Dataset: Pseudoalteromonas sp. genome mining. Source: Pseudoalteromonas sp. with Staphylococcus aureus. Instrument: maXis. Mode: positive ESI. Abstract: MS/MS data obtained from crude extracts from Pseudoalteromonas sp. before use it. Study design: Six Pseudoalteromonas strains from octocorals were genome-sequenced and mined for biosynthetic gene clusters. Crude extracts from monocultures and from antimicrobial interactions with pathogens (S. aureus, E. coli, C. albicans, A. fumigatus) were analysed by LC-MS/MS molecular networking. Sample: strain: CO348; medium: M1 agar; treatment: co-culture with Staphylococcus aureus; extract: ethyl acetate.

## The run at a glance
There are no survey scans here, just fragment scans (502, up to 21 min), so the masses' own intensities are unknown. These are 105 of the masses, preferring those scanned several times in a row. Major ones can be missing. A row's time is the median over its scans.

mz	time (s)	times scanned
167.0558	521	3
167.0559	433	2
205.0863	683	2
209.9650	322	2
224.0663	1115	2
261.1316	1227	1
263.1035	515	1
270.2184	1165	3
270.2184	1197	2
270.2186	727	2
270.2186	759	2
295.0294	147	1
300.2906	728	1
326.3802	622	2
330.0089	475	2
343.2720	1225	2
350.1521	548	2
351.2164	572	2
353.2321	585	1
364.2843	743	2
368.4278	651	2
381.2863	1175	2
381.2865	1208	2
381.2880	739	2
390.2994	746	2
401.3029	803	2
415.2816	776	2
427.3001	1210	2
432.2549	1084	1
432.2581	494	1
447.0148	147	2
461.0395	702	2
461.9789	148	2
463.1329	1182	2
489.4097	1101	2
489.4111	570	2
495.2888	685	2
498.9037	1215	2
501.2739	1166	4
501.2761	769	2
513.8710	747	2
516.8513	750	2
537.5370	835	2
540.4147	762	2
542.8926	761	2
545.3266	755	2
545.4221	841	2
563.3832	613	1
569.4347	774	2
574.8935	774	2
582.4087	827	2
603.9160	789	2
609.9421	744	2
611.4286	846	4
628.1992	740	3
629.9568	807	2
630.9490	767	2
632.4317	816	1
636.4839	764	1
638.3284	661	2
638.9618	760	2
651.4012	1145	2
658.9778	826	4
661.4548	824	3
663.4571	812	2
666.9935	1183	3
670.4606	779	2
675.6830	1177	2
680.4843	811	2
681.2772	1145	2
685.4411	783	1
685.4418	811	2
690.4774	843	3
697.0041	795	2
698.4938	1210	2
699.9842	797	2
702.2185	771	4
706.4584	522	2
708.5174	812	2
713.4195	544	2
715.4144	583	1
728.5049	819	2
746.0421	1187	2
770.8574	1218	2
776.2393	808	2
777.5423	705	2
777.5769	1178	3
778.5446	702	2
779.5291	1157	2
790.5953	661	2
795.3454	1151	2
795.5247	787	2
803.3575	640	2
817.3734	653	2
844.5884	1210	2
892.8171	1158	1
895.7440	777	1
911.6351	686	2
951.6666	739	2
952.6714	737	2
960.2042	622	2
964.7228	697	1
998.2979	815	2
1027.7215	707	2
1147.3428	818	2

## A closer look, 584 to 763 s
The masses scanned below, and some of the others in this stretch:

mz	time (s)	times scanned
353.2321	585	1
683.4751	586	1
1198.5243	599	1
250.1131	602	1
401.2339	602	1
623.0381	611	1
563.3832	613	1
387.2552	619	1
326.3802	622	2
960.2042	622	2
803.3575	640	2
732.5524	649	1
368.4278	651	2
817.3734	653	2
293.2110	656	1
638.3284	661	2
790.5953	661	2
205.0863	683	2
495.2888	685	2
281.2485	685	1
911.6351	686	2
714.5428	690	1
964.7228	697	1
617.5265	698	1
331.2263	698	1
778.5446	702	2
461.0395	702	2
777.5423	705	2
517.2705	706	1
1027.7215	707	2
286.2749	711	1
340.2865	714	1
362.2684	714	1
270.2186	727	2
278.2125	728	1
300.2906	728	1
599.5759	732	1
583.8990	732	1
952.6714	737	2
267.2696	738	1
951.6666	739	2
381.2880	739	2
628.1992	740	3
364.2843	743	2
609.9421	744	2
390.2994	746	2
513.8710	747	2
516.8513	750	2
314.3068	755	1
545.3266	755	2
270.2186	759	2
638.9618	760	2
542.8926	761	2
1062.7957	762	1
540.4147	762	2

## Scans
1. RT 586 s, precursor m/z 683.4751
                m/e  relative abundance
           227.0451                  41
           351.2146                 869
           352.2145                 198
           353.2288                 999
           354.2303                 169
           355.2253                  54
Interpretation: Tentative composition C36H68NaO10+.

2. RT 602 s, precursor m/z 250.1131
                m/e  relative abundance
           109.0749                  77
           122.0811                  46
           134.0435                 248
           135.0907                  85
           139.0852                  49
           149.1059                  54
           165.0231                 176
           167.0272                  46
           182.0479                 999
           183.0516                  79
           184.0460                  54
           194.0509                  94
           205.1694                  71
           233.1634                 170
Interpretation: C11H16N5S+; most likely C11H15N5S as [M+H]+. No structure assigned.
Peak formulas, by exact mass:
194.0509: C7H8N5S+ loss of C4H8
182.0479: C6H8N5S+ loss of C5H8
165.0231: C6H5N4S+ loss of C5H11N
149.1059: C9H13N2+
135.0907: C8H11N2+
109.0749: C6H9N2+
Structure candidates for C11H15N5S [M+H]+, most likely first:
N-(3-methylbut-2-enyl)-2-methylsulfanyl-7H-purin-6-amine, CSc1nc(NCC=C(C)C)c2[nH]cnc2n1 34%
other 66%

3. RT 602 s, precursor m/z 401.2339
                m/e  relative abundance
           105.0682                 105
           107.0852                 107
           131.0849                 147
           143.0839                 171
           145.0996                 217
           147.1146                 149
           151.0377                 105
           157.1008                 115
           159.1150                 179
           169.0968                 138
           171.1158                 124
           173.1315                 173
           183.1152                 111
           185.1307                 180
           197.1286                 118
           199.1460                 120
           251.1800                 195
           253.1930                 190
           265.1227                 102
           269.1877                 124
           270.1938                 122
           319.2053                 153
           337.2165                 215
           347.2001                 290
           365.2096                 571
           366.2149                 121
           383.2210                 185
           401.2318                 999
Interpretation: C24H33O5+; most likely C24H32O5 as [M+H]+. No structure assigned.
Peak formulas, by exact mass:
401.2318: C24H33O5+ precursor
383.2210: C24H31O4+ loss of H2O
365.2096: C24H29O3+ loss of 2 H2O
347.2001: C24H27O2+ loss of 3 H2O
337.2165: C23H29O2+ loss of CH2O2 + H2O
319.2053: C23H27O+
269.1877: C19H25O+
253.1930: C19H25+
251.1800: C19H23+
199.1460: C15H19+
185.1307: C14H17+
183.1152: C14H15+
173.1315: C13H17+
171.1158: C13H15+
159.1150: C12H15+
157.1008: C12H13+
151.0377: C8H7O3+
145.0996: C11H13+
143.0839: C11H11+
131.0849: C10H11+
107.0852: C8H11+
105.0682: C8H9+
Structure candidates for C24H32O5 [M+H]+, most likely first:
Marinobufagenin, CC12CCC(O)CC1(O)CCC1C2CCC2(C)C(c3ccc(=O)oc3)CC3OC312 25%
12beta-hydroxyresibufogenin, CC12CCC(O)CC1CCC1C2CC(O)C2(C)C(c3ccc(=O)oc3)CC3OC312 6%
19-oxobufalin, CC12CCC3C(CCC4CC(O)CCC43C=O)C1(O)CCC2c1ccc(=O)oc1 5%
Desacetylcinobufagin, CC12CCC(O)CC1CCC1C2CCC2(C)C(c3ccc(=O)oc3)C(O)C3OC132 4%
other 60%

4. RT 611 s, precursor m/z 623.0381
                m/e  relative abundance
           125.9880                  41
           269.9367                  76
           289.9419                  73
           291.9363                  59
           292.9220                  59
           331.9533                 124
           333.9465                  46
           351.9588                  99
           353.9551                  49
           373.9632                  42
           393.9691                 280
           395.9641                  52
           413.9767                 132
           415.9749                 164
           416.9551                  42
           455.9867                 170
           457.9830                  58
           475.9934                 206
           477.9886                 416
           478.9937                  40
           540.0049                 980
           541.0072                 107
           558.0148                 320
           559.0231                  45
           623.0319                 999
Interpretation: Likely inorganic or metal-containing ion. A better scan would help confirm this.

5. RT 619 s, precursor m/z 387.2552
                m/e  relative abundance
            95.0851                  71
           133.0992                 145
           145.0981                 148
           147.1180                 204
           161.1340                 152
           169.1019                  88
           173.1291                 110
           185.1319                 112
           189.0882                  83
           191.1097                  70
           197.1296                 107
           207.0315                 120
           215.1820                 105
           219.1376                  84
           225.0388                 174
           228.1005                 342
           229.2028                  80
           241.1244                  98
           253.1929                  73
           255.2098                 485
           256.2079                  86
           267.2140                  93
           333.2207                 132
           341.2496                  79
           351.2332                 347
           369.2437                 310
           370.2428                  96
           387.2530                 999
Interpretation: Composition C24H35O4+; not identified further.

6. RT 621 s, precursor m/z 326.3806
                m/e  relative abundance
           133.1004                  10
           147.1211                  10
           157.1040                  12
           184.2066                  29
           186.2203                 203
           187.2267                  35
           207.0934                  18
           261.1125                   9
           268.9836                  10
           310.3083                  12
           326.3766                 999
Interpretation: [M]+ of C22H48N; a weak lead is Didecyl-dimethylammonium, CCCCCCCCCC[N+](C)(C)CCCCCCCCCC or something close to it.
Peak formulas, by exact mass:
326.3766: C22H48N+ precursor
186.2203: C12H28N+
184.2066: C12H26N+

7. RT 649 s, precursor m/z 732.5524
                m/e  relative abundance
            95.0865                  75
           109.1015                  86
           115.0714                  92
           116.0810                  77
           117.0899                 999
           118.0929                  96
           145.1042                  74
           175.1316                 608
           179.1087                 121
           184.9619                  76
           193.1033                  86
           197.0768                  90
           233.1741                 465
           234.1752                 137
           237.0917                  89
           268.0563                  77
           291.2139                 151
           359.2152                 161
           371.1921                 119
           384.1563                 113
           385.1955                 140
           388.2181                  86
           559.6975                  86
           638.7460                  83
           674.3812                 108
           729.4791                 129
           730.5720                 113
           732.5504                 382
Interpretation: [M+NH4]+ of C36H74O13; a weak lead is PPG (12), CC(O)COC(C)COC(C)COC(C)COC(C)COC(C)COC(C)COC(C)COC(C)COC(C)COC(C)COC(C)CO or something close to it.
Peak formulas, by exact mass:
732.5504: C36H78NO13+ precursor
388.2181: C15H34NO10+
371.1921: C15H31O10+
237.0917: C16H13O2+
233.1741: C12H25O4+
193.1033: C15H13+
179.1087: C11H15O2+
175.1316: C9H19O3+
117.0899: C6H13O2+
109.1015: C8H13+
95.0865: C7H11+
Structure candidates for C36H74O13 [M+NH4]+, most likely first:
PPG (12), CC(O)COC(C)COC(C)COC(C)COC(C)COC(C)COC(C)COC(C)COC(C)COC(C)COC(C)COC(C)CO 43%
other 57%

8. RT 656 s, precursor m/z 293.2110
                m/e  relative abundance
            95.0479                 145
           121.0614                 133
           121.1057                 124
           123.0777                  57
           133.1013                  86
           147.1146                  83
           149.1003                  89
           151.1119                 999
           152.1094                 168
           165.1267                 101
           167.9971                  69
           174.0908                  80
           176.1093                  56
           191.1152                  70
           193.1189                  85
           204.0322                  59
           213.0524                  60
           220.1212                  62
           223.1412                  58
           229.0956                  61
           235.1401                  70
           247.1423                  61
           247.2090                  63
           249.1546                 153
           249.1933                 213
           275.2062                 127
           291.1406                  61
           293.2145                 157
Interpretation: Tentative composition C18H29O3+.
Peak formulas, by exact mass:
293.2145: C18H29O3+ precursor
165.1267: C11H17O+
151.1119: C10H15O+
133.1013: C10H13+
95.0479: C6H7O+
Structure candidates for C18H28O3 [M+H]+, most likely first:
Mueggelone, CCC=CCC1OC1C=CC1CCCCCCCC(=O)O1 7%
12,13(S)-EOTrE, CCC=CCC1OC1=CC=CCCCCCCCC(=O)O 6%
other 87%

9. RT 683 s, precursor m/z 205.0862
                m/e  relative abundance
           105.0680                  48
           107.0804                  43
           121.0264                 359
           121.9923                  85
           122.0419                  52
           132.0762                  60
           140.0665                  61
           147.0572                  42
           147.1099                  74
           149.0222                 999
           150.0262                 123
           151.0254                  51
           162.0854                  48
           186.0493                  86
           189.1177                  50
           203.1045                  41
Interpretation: Tentative composition C12H13O3+.
Peak formulas, by exact mass:
149.0222: C8H5O3+ loss of C4H8
105.0680: C8H9+

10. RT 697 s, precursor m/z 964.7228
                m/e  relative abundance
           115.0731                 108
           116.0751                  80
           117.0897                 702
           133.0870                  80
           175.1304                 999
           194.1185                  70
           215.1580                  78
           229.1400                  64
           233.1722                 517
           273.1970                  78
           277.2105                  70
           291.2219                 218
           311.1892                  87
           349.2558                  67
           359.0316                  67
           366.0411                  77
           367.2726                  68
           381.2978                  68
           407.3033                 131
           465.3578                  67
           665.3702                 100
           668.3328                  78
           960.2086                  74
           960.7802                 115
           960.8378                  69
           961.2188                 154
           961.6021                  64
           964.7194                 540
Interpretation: Tentative composition C48H102NO17+.
Peak formulas, by exact mass:
964.7194: C48H102NO17+ precursor
465.3578: C28H49O5+
381.2978: C23H41O4+
233.1722: C12H25O4+
194.1185: C11H16NO2+
133.0870: C6H13O3+
117.0897: C6H13O2+

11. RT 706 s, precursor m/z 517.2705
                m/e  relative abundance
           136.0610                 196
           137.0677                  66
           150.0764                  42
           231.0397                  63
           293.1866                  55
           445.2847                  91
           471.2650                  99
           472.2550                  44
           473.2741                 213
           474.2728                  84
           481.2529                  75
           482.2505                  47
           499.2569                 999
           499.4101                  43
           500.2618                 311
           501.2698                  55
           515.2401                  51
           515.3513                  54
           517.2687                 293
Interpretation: Tentative composition C29H38N2NaO5+.
Peak formulas, by exact mass:
517.2687: C29H38N2NaO5+ precursor
499.2569: C29H36N2NaO4+ loss of H2O
473.2741: C28H38N2NaO3+ loss of CO2
471.2650: C28H36N2NaO3+ loss of CH2O2
150.0764: C5H12NO4+
137.0677: C5H10N2NaO+
136.0610: C4H10NO4+

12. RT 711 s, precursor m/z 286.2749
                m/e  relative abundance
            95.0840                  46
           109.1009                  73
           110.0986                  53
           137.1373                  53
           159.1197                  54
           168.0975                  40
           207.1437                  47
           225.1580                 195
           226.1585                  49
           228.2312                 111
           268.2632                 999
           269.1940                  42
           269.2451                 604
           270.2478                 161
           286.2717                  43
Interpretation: C17H36NO2+; most likely C17H35NO2 as [M+H]+. No structure assigned.
Peak formulas, by exact mass:
286.2717: C17H36NO2+ precursor
269.2451: C17H33O2+ loss of NH3
268.2632: C17H34NO+ loss of H2O
228.2312: C14H30NO+ loss of C3H6O
109.1009: C8H13+
95.0840: C7H11+

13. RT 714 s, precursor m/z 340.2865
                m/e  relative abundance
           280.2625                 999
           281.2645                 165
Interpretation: Tentative composition C20H38NO3+. A better scan would help confirm this.
Peak formulas, by exact mass:
280.2625: C18H34NO+ loss of C2H4O2

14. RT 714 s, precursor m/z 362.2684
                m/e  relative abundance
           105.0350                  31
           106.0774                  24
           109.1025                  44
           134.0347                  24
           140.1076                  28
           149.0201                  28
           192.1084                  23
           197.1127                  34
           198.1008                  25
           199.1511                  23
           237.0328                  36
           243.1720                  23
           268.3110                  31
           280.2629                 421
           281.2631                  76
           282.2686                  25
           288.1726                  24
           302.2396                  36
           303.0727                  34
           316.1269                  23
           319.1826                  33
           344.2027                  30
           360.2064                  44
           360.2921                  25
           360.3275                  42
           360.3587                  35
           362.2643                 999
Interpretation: Composition C20H37NNaO3+; not identified further. Another ion of the same compound would help confirm this.
Peak formulas, by exact mass:
362.2643: C20H37NNaO3+ precursor
197.1127: C9H18NaO3+
149.0201: C6H6NaO3+
140.1076: C8H14NO+
109.1025: C8H13+
105.0350: C7H5O+

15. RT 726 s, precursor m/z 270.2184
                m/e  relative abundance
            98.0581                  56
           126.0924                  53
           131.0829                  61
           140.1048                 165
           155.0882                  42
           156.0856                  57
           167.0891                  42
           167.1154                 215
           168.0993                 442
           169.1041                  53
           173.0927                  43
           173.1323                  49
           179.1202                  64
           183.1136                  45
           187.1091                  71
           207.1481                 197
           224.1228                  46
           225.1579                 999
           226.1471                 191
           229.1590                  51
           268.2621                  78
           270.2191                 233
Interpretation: Tentative composition C14H28N3O2+.
Peak formulas, by exact mass:
270.2191: C14H28N3O2+ precursor
225.1579: C12H21N2O2+ loss of C2H7N
207.1481: C12H19N2O+
183.1136: C9H15N2O2+ loss of C5H13N
173.1323: C13H17+
131.0829: C5H11N2O2+
126.0924: C7H12NO+
98.0581: C5H8NO+

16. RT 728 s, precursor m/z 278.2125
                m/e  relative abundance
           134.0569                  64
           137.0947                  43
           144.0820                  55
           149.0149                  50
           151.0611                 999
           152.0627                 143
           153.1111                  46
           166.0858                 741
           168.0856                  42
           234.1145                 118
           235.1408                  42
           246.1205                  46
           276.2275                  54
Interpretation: Likely 2-Ethylhexyl 4-(dimethylamino)benzoate, CCCCC(CC)COC(=O)c1ccc(N(C)C)cc1 (C17H27NO2, [M+H]+).
Peak formulas, by exact mass:
166.0858: C9H12NO2+ (piece *OC(=O)c1ccc(N(C)C)cc1)
144.0820: C10H10N+
137.0947: C9H13O+
Structure candidates for C17H27NO2 [M+H]+, most likely first:
2-Ethylhexyl 4-(dimethylamino)benzoate, CCCCC(CC)COC(=O)c1ccc(N(C)C)cc1 78%
octyl 4-(dimethylamino)benzoate, CCCCCCCCOC(=O)c1ccc(N(C)C)cc1 4%
octan-2-yl 4-(dimethylamino)benzoate, CCCCCCC(C)OC(=O)c1ccc(N(C)C)cc1 3%
other 15%

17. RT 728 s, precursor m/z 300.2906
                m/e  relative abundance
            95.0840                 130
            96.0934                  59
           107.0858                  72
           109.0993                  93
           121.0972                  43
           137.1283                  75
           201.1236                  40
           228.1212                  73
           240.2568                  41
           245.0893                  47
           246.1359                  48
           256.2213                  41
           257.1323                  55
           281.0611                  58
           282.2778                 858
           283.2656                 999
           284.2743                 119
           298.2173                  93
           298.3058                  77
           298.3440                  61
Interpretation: [M+H]+ of C18H37NO2; a weak lead is Palmitoylethanolamide, CCCCCCCCCCCCCCCC(=O)NCCO or something close to it.
Peak formulas, by exact mass:
283.2656: C18H35O2+ loss of NH3
282.2778: C18H36NO+ loss of H2O
109.0993: C8H13+
107.0858: C8H11+
95.0840: C7H11+
Structure candidates for C18H37NO2 [M+H]+, most likely first:
Palmitoylethanolamide, CCCCCCCCCCCCCCCC(=O)NCCO 10%
other 90%

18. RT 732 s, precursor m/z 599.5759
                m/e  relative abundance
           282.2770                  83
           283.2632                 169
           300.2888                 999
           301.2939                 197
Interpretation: Comes out with scan 17, and together they fit one molecule, C18H37NO2, as [M+H]+ there and [2M+H]+ here. So this ion is probably C36H75N2O4+.
Peak formulas, by exact mass:
300.2888: C18H38NO2+
283.2632: C18H35O2+
282.2770: C18H36NO+

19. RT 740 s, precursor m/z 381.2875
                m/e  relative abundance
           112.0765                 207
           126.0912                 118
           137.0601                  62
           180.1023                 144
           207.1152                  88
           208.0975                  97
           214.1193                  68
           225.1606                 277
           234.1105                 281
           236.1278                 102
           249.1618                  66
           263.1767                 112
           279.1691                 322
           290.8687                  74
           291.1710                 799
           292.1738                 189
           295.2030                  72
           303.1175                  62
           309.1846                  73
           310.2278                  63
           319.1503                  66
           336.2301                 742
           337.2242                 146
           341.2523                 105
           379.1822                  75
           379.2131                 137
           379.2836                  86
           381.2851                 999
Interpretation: C20H37N4O3+; most likely C20H36N4O3 as [M+H]+. No structure assigned.
Peak formulas, by exact mass:
381.2851: C20H37N4O3+ precursor
341.2523: C17H33N4O3+ loss of C3H4
337.2242: C17H29N4O3+ loss of C3H8
336.2301: C18H30N3O3+ loss of C2H7N
310.2278: C20H28N3+
295.2030: C16H27N2O3+ loss of C4H10N2
279.1691: C15H23N2O3+
263.1767: C15H23N2O2+
249.1618: C14H21N2O2+
236.1278: C13H18NO3+
225.1606: C12H21N2O2+
214.1193: C9H16N3O3+
208.0975: C11H14NO3+
180.1023: C10H14NO2+
137.0601: C8H9O2+
126.0912: C7H12NO+
112.0765: C6H10NO+

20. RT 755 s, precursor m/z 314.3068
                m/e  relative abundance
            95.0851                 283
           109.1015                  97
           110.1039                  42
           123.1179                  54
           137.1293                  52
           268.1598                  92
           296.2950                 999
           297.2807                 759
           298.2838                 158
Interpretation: [M+H]+ of C19H39NO2; a weak lead is Heptadecanoyl Ethanolamide, CCCCCCCCCCCCCCCCC(=O)NCCO or something close to it. Class: Organonitrogen compounds.
Peak formulas, by exact mass:
297.2807: C19H37O2+ loss of NH3
296.2950: C19H38NO+ loss of H2O
123.1179: C9H15+
109.1015: C8H13+
95.0851: C7H11+

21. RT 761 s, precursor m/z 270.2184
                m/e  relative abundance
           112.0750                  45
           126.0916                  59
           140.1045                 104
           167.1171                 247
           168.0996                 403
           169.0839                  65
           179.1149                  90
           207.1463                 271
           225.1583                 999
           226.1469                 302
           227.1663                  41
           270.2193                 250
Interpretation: Tentative composition C14H28N3O2+.
Peak formulas, by exact mass:
270.2193: C14H28N3O2+ precursor
225.1583: C12H21N2O2+ loss of C2H7N
167.1171: C9H15N2O+
126.0916: C7H12NO+
112.0750: C6H10NO+

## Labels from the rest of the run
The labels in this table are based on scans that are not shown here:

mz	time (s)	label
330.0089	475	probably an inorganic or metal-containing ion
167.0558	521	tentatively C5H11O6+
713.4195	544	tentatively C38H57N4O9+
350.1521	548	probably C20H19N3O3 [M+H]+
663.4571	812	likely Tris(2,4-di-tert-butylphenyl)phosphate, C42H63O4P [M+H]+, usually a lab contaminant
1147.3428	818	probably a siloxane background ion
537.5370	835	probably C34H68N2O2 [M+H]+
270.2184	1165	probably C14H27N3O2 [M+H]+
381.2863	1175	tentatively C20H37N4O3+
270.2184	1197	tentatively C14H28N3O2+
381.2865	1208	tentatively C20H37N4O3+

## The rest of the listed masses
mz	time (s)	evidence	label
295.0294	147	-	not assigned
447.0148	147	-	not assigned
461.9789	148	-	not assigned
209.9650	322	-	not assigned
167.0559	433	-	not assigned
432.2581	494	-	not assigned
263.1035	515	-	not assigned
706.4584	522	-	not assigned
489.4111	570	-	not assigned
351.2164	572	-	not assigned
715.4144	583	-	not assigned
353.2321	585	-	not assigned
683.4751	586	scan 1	tentatively C36H68NaO10+
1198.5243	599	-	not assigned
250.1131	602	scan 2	probably C11H15N5S [M+H]+
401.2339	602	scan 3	probably C24H32O5 [M+H]+
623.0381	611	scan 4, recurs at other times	probably an inorganic or metal-containing ion (perhaps background, or a peak's tail)
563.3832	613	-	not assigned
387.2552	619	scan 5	probably C24H35O4+
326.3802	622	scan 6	tentatively Didecyl-dimethylammonium or an isomer, C22H48N [M]+, usually a lab contaminant
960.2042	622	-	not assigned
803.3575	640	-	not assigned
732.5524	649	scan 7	tentatively PPG (12) or an isomer, C36H74O13 [M+NH4]+, usually a lab contaminant
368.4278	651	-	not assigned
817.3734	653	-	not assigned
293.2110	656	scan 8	tentatively C18H29O3+
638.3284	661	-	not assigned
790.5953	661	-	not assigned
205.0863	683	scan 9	tentatively C12H13O3+
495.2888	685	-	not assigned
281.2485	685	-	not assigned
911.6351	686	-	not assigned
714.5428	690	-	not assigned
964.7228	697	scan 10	tentatively C48H102NO17+
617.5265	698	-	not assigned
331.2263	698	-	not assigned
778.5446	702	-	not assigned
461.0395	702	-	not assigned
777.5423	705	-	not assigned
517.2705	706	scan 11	tentatively C29H38N2NaO5+
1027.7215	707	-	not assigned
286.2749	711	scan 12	probably C17H35NO2 [M+H]+
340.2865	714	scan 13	tentatively C20H38NO3+
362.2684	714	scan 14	probably C20H37NNaO3+
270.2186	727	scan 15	tentatively C14H28N3O2+
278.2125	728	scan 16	likely 2-Ethylhexyl 4-(dimethylamino)benzoate, C17H27NO2 [M+H]+
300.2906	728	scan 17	tentatively Palmitoylethanolamide or an isomer, C18H37NO2 [M+H]+
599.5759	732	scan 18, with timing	probably [2M+H]+ of the molecule that gives 300.2906 (tentatively Palmitoylethanolamide or an isomer)
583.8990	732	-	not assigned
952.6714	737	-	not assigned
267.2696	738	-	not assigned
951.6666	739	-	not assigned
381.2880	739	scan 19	probably C20H36N4O3 [M+H]+
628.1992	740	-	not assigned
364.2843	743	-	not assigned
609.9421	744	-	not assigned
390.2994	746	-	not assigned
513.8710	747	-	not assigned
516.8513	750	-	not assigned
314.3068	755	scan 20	tentatively Heptadecanoyl Ethanolamide or an isomer, C19H39NO2 [M+H]+
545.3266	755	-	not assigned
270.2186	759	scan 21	tentatively C14H28N3O2+
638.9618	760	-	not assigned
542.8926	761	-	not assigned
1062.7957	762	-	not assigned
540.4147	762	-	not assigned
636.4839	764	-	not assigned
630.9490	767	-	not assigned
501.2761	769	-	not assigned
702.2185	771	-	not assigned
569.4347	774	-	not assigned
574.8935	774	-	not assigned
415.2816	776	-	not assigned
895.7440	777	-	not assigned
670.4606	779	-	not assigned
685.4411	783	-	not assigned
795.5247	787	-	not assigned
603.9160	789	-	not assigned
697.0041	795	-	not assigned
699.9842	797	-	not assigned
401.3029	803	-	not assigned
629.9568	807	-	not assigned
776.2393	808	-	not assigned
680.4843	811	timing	probably [M+NH4]+ of the molecule that gives 663.4571 (likely Tris(2,4-di-tert-butylphenyl)phosphate), usually a lab contaminant
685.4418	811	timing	probably [M+Na]+ of the molecule that gives 663.4571 (likely Tris(2,4-di-tert-butylphenyl)phosphate), usually a lab contaminant
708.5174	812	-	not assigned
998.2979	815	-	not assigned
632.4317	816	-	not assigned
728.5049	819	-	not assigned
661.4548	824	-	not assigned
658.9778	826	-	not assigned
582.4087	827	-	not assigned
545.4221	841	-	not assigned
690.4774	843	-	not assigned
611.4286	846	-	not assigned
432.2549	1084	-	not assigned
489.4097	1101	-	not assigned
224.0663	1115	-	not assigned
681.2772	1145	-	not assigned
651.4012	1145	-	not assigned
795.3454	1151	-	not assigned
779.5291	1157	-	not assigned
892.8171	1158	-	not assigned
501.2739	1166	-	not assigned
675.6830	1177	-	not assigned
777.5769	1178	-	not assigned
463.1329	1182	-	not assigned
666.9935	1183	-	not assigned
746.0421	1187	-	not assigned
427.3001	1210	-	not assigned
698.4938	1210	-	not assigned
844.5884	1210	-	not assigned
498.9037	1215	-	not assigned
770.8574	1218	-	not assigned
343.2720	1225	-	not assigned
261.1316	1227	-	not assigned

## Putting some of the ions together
- At 728 s, 2 masses probably come from one molecule, tentatively Palmitoylethanolamide or an isomer (C18H37NO2): 300.2906 [M+H]+ and 599.5759 [2M+H]+.
- At 812 s, 3 masses probably come from one molecule, likely Tris(2,4-di-tert-butylphenyl)phosphate (C42H63O4P), usually a lab contaminant: 663.4571 [M+H]+, 685.4418 [M+Na]+ and 680.4843 [M+NH4]+.